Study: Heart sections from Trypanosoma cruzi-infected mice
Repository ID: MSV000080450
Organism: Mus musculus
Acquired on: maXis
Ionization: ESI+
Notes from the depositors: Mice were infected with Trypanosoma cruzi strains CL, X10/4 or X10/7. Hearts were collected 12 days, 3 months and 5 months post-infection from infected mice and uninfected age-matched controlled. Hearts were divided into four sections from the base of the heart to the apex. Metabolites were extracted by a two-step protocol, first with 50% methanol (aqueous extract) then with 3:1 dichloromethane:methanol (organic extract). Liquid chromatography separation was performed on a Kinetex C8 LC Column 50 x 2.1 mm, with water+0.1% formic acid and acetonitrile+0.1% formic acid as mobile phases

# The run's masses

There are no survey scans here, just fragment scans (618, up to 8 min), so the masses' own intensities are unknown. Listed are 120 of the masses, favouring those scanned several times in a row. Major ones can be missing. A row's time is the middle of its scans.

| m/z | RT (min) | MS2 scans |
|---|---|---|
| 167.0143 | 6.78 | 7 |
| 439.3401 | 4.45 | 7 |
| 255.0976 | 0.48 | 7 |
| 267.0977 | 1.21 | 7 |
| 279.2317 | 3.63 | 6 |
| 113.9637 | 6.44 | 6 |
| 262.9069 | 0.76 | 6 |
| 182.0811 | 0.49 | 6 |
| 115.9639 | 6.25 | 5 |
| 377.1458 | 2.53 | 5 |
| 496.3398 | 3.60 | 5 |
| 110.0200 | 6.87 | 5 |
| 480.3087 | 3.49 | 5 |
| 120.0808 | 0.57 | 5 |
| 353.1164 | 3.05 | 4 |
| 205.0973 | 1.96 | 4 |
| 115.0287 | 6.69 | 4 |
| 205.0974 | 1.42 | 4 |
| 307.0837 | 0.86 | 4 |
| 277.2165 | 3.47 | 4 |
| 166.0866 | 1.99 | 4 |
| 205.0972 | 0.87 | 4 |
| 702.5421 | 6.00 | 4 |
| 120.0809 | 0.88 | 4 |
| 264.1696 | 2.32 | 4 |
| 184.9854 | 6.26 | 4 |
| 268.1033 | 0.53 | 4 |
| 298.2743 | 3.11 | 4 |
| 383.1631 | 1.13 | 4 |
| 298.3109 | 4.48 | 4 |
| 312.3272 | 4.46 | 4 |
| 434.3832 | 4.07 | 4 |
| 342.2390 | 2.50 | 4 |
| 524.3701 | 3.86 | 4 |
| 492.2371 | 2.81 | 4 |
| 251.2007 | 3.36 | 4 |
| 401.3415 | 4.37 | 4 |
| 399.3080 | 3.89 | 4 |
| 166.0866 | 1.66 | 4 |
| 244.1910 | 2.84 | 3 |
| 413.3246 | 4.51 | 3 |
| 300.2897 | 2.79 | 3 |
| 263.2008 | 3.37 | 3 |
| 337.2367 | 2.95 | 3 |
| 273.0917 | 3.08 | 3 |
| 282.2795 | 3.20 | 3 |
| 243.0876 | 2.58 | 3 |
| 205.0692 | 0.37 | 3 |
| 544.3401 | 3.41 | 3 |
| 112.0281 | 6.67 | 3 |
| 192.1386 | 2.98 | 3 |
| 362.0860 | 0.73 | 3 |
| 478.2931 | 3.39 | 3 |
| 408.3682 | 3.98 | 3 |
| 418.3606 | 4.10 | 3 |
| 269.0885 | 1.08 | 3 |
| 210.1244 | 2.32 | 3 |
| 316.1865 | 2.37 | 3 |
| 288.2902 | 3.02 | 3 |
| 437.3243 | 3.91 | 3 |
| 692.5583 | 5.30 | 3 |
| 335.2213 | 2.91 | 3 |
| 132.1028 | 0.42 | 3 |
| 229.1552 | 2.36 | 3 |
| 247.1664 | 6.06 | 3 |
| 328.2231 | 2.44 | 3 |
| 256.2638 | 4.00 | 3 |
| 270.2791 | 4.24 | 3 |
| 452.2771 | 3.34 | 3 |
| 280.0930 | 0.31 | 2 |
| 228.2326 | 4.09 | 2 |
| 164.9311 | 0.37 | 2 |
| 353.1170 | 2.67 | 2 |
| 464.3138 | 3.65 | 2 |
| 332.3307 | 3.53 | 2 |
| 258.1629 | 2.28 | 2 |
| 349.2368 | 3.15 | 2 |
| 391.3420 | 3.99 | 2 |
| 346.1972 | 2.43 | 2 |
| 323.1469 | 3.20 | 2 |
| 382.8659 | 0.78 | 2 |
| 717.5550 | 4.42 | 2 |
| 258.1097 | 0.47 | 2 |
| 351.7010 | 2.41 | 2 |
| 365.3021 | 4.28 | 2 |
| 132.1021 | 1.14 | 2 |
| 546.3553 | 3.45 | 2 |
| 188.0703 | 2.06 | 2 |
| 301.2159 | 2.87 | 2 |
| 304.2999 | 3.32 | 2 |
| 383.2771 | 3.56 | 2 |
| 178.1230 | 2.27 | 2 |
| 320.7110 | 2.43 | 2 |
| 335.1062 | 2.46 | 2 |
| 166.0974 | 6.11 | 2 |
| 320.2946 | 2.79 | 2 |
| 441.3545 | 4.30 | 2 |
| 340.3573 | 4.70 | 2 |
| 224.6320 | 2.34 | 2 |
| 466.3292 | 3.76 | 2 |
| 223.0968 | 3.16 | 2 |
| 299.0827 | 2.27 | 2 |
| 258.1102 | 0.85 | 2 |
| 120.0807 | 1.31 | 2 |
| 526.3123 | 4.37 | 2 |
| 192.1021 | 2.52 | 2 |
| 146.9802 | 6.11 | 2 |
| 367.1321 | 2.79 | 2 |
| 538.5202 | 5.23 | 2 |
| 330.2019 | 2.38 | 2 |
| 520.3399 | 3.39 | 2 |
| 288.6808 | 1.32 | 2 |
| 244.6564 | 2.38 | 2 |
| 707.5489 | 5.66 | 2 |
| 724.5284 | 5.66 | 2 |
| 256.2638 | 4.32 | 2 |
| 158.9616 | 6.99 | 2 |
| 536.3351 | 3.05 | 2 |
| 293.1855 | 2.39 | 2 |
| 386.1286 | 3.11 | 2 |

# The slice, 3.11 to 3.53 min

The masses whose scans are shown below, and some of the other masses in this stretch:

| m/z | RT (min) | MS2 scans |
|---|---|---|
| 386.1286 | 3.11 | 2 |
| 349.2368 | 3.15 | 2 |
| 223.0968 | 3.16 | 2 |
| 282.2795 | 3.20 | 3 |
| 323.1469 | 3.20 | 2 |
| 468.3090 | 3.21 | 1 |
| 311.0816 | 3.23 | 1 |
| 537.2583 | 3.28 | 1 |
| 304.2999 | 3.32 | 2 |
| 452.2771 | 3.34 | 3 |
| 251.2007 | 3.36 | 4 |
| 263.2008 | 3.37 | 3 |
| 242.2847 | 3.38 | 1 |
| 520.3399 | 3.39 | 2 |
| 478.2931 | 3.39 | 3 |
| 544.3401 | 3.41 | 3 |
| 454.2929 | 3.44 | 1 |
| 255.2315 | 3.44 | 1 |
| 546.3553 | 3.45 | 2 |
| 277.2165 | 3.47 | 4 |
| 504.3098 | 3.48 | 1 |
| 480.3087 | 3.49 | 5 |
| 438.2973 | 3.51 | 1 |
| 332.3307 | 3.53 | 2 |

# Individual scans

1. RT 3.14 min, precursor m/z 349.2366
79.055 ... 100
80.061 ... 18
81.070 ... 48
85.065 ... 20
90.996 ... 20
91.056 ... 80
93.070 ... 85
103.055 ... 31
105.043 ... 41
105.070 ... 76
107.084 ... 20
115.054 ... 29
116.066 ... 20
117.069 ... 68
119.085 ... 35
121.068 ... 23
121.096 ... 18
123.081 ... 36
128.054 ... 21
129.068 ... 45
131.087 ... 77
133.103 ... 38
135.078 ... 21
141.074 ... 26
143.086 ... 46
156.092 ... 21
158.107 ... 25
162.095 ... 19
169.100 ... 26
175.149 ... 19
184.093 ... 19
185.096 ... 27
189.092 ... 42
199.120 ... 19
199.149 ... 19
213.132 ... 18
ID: By mass alone: 143.086 C11H11+, 121.096 C4H13N2O2+, 115.054 C9H7+, 105.070 C8H9+, 93.070 C7H9+, 85.065 C5H9O+, 81.070 C6H9+, 79.055 C6H7+.

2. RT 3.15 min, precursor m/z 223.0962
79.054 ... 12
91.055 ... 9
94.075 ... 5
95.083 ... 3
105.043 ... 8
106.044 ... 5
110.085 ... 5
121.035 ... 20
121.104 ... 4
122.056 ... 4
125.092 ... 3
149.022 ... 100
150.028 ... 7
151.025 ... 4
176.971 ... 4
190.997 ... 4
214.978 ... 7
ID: Likely formula C12H14O4 ([M+H]+, ion C12H15O4+). Likely class: Benzene and substituted derivatives.
Candidates for C12H14O4 [M+H]+, with the chance of each: Diethyl phthalate, CCOC(=O)c1ccccc1C(=O)OCC 0.23; Monobutyl phthalate, CCCCOC(=O)c1ccccc1C(=O)O 0.05; something else 0.72
Annotated peaks: m/z 79.054 C6H7+ (loss of C6H8O4); m/z 91.055 C7H7+ (loss of C5H8O4); m/z 149.022 C8H5O3+ (loss of C4H10O)

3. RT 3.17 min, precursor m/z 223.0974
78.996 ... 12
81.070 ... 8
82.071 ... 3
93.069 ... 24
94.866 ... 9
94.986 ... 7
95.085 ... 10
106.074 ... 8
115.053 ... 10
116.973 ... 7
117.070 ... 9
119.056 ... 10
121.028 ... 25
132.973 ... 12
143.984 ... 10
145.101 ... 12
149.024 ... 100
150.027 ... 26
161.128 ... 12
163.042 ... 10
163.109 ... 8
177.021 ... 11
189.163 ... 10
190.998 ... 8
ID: Likely formula C12H14O4 ([M+H]+, ion C12H15O4+).
Candidates for C12H14O4 [M+H]+, with the chance of each: Diethyl phthalate, CCOC(=O)c1ccccc1C(=O)OCC 0.14; Monobutyl phthalate, CCCCOC(=O)c1ccccc1C(=O)O 0.06; something else 0.80
Annotated peaks: m/z 81.070 C6H9+ (loss of C6H6O4); m/z 93.069 C7H9+ (loss of C5H6O4); m/z 95.085 C7H11+ (loss of C5H4O4); m/z 115.053 C9H7+ (loss of C3H8O4); m/z 117.070 C9H9+ (loss of C3H6O4); m/z 121.028 C7H5O2+ (loss of C5H10O2); m/z 145.101 C11H13+ (loss of CH2O4); m/z 149.024 C8H5O3+ (loss of C4H10O)

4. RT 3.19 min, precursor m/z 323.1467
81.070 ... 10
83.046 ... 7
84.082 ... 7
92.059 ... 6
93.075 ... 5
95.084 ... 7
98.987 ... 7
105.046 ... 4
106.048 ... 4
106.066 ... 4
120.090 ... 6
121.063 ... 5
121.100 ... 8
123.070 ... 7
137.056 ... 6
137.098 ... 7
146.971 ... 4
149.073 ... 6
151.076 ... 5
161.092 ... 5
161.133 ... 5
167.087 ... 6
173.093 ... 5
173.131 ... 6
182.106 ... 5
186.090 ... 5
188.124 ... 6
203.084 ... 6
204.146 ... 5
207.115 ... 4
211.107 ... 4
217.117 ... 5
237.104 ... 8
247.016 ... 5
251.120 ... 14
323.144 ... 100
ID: By mass alone: 161.133 C12H17+, 106.066 C7H8N+, 84.082 C5H10N+, 81.070 C6H9+. Possible markers: 84.082 (lysine or pipecolate immonium).

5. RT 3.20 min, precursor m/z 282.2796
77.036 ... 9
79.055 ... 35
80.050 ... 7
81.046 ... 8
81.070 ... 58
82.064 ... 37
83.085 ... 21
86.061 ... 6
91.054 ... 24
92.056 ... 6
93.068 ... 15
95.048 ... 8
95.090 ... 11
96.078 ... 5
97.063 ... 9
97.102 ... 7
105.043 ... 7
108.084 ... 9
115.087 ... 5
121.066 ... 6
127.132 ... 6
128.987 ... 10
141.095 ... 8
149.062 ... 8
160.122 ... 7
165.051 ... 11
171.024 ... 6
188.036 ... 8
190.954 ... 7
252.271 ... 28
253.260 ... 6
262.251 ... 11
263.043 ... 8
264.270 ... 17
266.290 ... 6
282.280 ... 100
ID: The ion is C18H36NO+.
Annotated peaks: m/z 79.055 C6H7+; m/z 80.050 C5H6N+; m/z 81.070 C6H9+; m/z 82.064 C5H8N+; m/z 83.085 C6H11+ (loss of C12H25NO); m/z 91.054 C7H7+; m/z 97.102 C7H13+ (loss of C11H23NO); m/z 264.270 C18H34N+ (loss of H2O); m/z 282.280 C18H36NO+ (precursor)

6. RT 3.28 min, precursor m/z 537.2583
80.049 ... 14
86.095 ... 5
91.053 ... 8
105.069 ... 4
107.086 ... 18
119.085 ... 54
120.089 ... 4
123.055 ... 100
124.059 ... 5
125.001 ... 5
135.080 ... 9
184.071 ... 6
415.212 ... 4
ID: By mass alone: 119.085 C9H11+, 107.086 C8H11+, 80.049 C5H6N+.

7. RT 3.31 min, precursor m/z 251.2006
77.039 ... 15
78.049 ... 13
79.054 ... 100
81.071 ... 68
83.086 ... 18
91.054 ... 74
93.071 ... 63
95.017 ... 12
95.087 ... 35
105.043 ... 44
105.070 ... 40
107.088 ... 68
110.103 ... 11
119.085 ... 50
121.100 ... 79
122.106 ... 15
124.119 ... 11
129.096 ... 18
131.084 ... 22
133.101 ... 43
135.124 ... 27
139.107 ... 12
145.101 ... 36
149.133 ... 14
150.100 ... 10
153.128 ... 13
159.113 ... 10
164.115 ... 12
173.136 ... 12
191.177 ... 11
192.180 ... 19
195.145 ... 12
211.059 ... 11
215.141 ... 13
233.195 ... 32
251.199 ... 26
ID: The ion is C16H27O2+.
Annotated peaks: m/z 77.039 C6H5+ (loss of C10H22O2); m/z 79.054 C6H7+ (loss of C10H20O2); m/z 81.071 C6H9+ (loss of C10H18O2); m/z 83.086 C6H11+ (loss of C10H16O2); m/z 91.054 C7H7+ (loss of C9H20O2); m/z 105.070 C8H9+ (loss of C8H18O2); m/z 119.085 C9H11+ (loss of C7H16O2); m/z 121.100 C9H13+ (loss of C7H14O2); m/z 133.101 C10H13+ (loss of C6H14O2); m/z 149.133 C11H17+ (loss of C5H10O2); m/z 153.128 C10H17O+ (loss of C6H10O); m/z 251.199 C16H27O2+ (precursor)

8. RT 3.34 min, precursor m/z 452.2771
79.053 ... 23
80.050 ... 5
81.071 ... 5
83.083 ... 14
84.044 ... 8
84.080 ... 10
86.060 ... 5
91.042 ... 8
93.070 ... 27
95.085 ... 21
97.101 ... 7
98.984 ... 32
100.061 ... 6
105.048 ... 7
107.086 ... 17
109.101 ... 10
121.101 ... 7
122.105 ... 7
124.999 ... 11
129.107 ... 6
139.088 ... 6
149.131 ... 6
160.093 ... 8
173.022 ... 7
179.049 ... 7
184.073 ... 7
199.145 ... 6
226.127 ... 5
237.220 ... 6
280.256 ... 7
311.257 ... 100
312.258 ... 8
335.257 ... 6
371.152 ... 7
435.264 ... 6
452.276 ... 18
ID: The ion is C21H43NO7P+.
Annotated peaks: m/z 80.050 C5H6N+; m/z 81.071 C6H9+; m/z 84.044 C4H6NO+; m/z 84.080 C5H10N+; m/z 86.060 C4H8NO+; m/z 93.070 C7H9+; m/z 95.085 C7H11+; m/z 97.101 C7H13+; m/z 98.984 H4O4P+; m/z 107.086 C8H11+; m/z 109.101 C8H13+; m/z 121.101 C9H13+; m/z 124.999 C2H6O4P+; m/z 179.049 C13H7O+; m/z 184.073 C5H15NO4P+; m/z 237.220 C16H29O+; m/z 311.257 C19H35O3+ (loss of C2H8NO4P); m/z 452.276 C21H43NO7P+ (precursor)

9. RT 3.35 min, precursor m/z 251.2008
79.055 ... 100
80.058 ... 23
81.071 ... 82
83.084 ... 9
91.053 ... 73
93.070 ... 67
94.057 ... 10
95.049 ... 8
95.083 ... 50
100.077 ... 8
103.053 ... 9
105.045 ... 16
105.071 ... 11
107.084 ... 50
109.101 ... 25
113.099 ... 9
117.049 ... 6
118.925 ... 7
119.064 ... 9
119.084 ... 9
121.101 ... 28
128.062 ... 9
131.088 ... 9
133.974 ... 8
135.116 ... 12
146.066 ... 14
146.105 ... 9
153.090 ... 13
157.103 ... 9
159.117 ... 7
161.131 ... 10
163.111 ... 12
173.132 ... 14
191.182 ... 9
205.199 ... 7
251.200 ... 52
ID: The ion is C16H27O2+.
Annotated peaks: m/z 79.055 C6H7+ (loss of C10H20O2); m/z 81.071 C6H9+ (loss of C10H18O2); m/z 91.053 C7H7+ (loss of C9H20O2); m/z 93.070 C7H9+ (loss of C9H18O2); m/z 95.049 C6H7O+ (loss of C10H20O); m/z 103.053 C8H7+; m/z 109.101 C8H13+ (loss of C8H14O2); m/z 121.101 C9H13+ (loss of C7H14O2); m/z 135.116 C10H15+ (loss of C6H12O2); m/z 153.090 C9H13O2+ (loss of C7H14); m/z 163.111 C11H15O+ (loss of C5H12O); m/z 173.132 C13H17+; m/z 251.200 C16H27O2+ (precursor)

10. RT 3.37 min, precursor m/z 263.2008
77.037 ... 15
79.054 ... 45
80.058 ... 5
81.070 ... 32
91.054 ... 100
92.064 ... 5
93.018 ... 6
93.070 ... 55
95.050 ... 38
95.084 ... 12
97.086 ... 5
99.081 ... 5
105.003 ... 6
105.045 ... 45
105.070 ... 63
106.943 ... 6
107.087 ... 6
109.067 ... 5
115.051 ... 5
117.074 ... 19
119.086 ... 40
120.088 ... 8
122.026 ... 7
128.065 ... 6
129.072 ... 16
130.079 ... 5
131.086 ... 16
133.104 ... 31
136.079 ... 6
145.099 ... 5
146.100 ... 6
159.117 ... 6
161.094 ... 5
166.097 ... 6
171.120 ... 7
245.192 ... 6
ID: The ion is C17H27O2+.
Annotated peaks: m/z 79.054 C6H7+ (loss of C11H20O2); m/z 81.070 C6H9+ (loss of C11H18O2); m/z 91.054 C7H7+ (loss of C10H20O2); m/z 93.070 C7H9+ (loss of C10H18O2); m/z 95.050 C6H7O+ (loss of C11H20O); m/z 99.081 C6H11O+ (loss of C11H16O); m/z 105.070 C8H9+ (loss of C9H18O2); m/z 119.086 C9H11+ (loss of C8H16O2); m/z 131.086 C10H11+ (loss of C7H16O2); m/z 159.117 C12H15+ (loss of C5H12O2); m/z 245.192 C17H25O+ (loss of H2O)

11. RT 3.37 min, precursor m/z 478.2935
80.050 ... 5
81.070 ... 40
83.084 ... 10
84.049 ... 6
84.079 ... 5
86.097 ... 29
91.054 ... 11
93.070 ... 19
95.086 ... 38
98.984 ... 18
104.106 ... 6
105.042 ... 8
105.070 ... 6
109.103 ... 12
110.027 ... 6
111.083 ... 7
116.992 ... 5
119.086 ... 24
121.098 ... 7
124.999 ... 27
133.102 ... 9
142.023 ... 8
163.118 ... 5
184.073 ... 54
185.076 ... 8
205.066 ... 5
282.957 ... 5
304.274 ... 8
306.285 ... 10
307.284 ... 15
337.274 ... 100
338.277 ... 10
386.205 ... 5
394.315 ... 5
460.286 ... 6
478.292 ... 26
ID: Tentative composition C23H45NO7P+. Likely class: Glycerophospholipids.
Annotated peaks: m/z 80.050 C5H6N+; m/z 81.070 C6H9+; m/z 83.084 C6H11+; m/z 86.097 C5H12N+; m/z 91.054 C7H7+; m/z 93.070 C7H9+; m/z 95.086 C7H11+; m/z 98.984 H4O4P+; m/z 104.106 C5H14NO+; m/z 105.070 C8H9+; m/z 119.086 C9H11+; m/z 124.999 C2H6O4P+; m/z 133.102 C10H13+; m/z 184.073 C5H15NO4P+; m/z 205.066 C15H9O+; m/z 337.274 C21H37O3+ (loss of C2H8NO4P); m/z 478.292 C23H45NO7P+ (precursor)

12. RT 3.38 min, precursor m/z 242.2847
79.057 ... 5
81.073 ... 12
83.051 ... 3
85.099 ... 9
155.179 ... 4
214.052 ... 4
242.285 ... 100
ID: The ion is C16H36N+.

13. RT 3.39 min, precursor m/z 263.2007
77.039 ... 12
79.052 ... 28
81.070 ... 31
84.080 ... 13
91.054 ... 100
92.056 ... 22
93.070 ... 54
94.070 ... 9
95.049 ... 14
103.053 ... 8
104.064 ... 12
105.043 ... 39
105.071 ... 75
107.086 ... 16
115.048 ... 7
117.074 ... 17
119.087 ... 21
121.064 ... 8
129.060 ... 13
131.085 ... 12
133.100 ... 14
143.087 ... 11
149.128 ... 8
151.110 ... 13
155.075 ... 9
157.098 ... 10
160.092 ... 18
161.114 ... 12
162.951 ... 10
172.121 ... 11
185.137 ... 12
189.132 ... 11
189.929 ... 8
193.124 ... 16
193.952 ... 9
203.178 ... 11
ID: By mass alone: 119.087 C9H11+, 107.086 C8H11+, 105.071 C8H9+, 93.070 C7H9+, 91.054 C7H7+, 81.070 C6H9+, 77.039 C6H5+. Possible markers: 91.054 (benzyl or tropylium).

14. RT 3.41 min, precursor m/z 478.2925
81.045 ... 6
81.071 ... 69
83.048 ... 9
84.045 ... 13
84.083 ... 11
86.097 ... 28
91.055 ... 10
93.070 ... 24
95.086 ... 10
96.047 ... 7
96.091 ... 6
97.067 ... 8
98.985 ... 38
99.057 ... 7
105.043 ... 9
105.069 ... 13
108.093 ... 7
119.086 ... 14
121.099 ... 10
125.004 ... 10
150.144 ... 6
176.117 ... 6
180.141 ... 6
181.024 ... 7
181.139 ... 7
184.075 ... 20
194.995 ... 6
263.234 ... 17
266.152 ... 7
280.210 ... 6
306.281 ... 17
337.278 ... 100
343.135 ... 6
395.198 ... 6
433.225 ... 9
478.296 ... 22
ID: Tentative composition C23H45NO7P+. Likely class: Glycerophospholipids.
Annotated peaks: m/z 81.071 C6H9+; m/z 84.045 C4H6NO+; m/z 86.097 C5H12N+; m/z 91.055 C7H7+; m/z 93.070 C7H9+; m/z 95.086 C7H11+; m/z 98.985 H4O4P+; m/z 105.069 C8H9+; m/z 119.086 C9H11+; m/z 184.075 C12H10NO+; m/z 266.152 C11H25NO4P+; m/z 306.281 C20H36NO+ (loss of C3H9O6P); m/z 478.296 C23H45NO7P+ (precursor)

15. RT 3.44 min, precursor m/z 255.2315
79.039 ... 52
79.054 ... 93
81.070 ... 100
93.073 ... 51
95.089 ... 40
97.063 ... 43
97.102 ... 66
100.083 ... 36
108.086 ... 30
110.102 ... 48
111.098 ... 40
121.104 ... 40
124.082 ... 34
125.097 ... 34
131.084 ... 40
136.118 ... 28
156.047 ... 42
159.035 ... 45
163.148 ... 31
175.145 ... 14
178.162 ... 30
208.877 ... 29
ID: A weak lead: FA 16:1, C16H30O2, [M+H]+. Much of the strong signal is not assigned to this ion.

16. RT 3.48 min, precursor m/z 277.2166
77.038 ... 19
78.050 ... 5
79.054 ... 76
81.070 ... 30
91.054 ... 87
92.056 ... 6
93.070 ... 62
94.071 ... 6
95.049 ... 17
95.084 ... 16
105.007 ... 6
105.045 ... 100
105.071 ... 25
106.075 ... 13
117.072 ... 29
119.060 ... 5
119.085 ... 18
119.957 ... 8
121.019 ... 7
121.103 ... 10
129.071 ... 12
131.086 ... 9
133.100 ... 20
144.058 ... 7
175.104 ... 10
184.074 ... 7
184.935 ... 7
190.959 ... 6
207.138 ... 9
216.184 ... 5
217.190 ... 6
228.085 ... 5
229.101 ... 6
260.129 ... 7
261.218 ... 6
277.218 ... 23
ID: The ion is C18H29O2+.
Annotated peaks: m/z 77.038 C6H5+; m/z 79.054 C6H7+ (loss of C12H22O2); m/z 81.070 C6H9+ (loss of C12H20O2); m/z 91.054 C7H7+ (loss of C11H22O2); m/z 93.070 C7H9+ (loss of C11H20O2); m/z 95.049 C6H7O+ (loss of C12H22O); m/z 105.071 C8H9+ (loss of C10H20O2); m/z 119.085 C9H11+ (loss of C9H18O2); m/z 129.071 C10H9+; m/z 131.086 C10H11+ (loss of C8H18O2); m/z 133.100 C10H13+ (loss of C8H16O2); m/z 207.138 C13H19O2+ (loss of C5H10); m/z 277.218 C18H29O2+ (precursor)

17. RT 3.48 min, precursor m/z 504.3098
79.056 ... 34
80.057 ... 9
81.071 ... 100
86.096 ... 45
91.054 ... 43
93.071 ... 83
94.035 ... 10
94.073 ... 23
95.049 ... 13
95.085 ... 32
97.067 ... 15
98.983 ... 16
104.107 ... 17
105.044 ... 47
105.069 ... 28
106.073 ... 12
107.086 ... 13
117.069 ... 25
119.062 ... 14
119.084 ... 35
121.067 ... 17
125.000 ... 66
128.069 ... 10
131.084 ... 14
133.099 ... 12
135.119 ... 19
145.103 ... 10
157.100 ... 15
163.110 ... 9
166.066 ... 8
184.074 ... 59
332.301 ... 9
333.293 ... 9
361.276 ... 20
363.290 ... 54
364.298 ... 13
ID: Formula only (level 4): ion C25H47NO7P+; adduct uncertain.
Annotated peaks: m/z 81.071 C6H9+; m/z 86.096 C5H12N+; m/z 91.054 C7H7+; m/z 93.071 C7H9+; m/z 95.049 C6H7O+; m/z 95.085 C7H11+; m/z 98.983 H4O4P+; m/z 104.107 C5H14NO+; m/z 105.069 C8H9+; m/z 107.086 C8H11+; m/z 117.069 C9H9+; m/z 125.000 C2H6O4P+; m/z 157.100 C12H13+; m/z 166.066 C12H8N+; m/z 361.276 C23H37O3+; m/z 363.290 C23H39O3+ (loss of C2H8NO4P); m/z 364.298 C19H43NO3P+ (loss of C6H4O4)

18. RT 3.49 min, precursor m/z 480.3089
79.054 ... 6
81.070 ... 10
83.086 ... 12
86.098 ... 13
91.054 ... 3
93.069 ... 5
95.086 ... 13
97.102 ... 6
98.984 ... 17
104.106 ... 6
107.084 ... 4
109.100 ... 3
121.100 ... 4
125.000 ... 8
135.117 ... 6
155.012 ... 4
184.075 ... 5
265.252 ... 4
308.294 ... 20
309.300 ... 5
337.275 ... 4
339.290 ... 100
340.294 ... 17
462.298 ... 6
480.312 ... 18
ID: The ion is C23H47NO7P+. Likely class: Glycerophospholipids. A better scan would help confirm this.
Annotated peaks: m/z 79.054 C6H7+; m/z 81.070 C6H9+; m/z 83.086 C6H11+; m/z 86.098 C5H12N+; m/z 93.069 C7H9+; m/z 95.086 C7H11+; m/z 97.102 C7H13+; m/z 98.984 H4O4P+; m/z 104.106 C5H14NO+; m/z 121.100 C9H13+; m/z 125.000 C2H6O4P+; m/z 135.117 C10H15+; m/z 184.075 C12H10NO+; m/z 265.252 C18H33O+; m/z 308.294 C20H38NO+ (loss of C3H9O6P); m/z 339.290 C21H39O3+ (loss of C2H8NO4P); m/z 462.298 C23H45NO6P+ (loss of H2O); m/z 480.312 C23H47NO7P+ (precursor)

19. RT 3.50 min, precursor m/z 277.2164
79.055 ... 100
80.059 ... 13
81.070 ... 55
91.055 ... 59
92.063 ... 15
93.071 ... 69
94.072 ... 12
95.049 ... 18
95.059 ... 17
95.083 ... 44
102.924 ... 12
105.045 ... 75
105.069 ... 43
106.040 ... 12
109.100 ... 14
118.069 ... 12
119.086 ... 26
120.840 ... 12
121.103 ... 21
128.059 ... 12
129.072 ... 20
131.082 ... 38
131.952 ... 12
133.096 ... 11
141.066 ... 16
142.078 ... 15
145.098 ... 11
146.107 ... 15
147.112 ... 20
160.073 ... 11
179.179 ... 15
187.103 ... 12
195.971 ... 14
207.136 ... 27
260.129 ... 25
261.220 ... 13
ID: The ion is C18H29O2+. Much of the strong signal is not assigned to this ion.

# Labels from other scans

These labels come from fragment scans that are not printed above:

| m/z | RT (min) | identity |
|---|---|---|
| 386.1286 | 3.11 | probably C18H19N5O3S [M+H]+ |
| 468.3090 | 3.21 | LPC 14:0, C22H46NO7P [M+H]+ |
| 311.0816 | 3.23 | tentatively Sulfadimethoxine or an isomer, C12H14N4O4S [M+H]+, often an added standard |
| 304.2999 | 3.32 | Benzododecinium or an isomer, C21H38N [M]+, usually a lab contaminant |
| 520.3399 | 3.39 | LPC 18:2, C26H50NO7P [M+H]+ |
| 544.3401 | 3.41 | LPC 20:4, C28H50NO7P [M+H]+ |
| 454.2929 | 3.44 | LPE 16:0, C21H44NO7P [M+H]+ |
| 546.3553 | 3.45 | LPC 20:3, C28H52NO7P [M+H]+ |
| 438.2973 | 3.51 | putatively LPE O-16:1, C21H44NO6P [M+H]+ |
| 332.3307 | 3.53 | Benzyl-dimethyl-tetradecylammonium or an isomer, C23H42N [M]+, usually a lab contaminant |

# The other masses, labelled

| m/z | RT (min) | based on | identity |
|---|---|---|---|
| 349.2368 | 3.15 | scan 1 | unlabelled |
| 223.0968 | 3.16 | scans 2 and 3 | probably C12H14O4 [M+H]+ |
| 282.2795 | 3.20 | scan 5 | C18H36NO+ |
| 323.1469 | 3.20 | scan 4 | unlabelled |
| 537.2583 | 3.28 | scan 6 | unlabelled |
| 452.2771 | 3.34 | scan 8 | C21H43NO7P+ |
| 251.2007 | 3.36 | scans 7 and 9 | C16H27O2+ |
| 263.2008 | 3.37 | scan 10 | C17H27O2+ |
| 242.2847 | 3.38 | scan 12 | probably C16H36N+ |
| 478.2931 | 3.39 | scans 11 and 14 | tentatively C23H45NO7P+ |
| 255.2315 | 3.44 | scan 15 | tentatively FA 16:1, C16H30O2 [M+H]+ (the spectrum may be mixed) |
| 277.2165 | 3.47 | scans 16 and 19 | C18H29O2+ |
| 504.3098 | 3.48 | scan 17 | C25H47NO7P+ |
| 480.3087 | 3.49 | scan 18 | probably C23H47NO7P+ |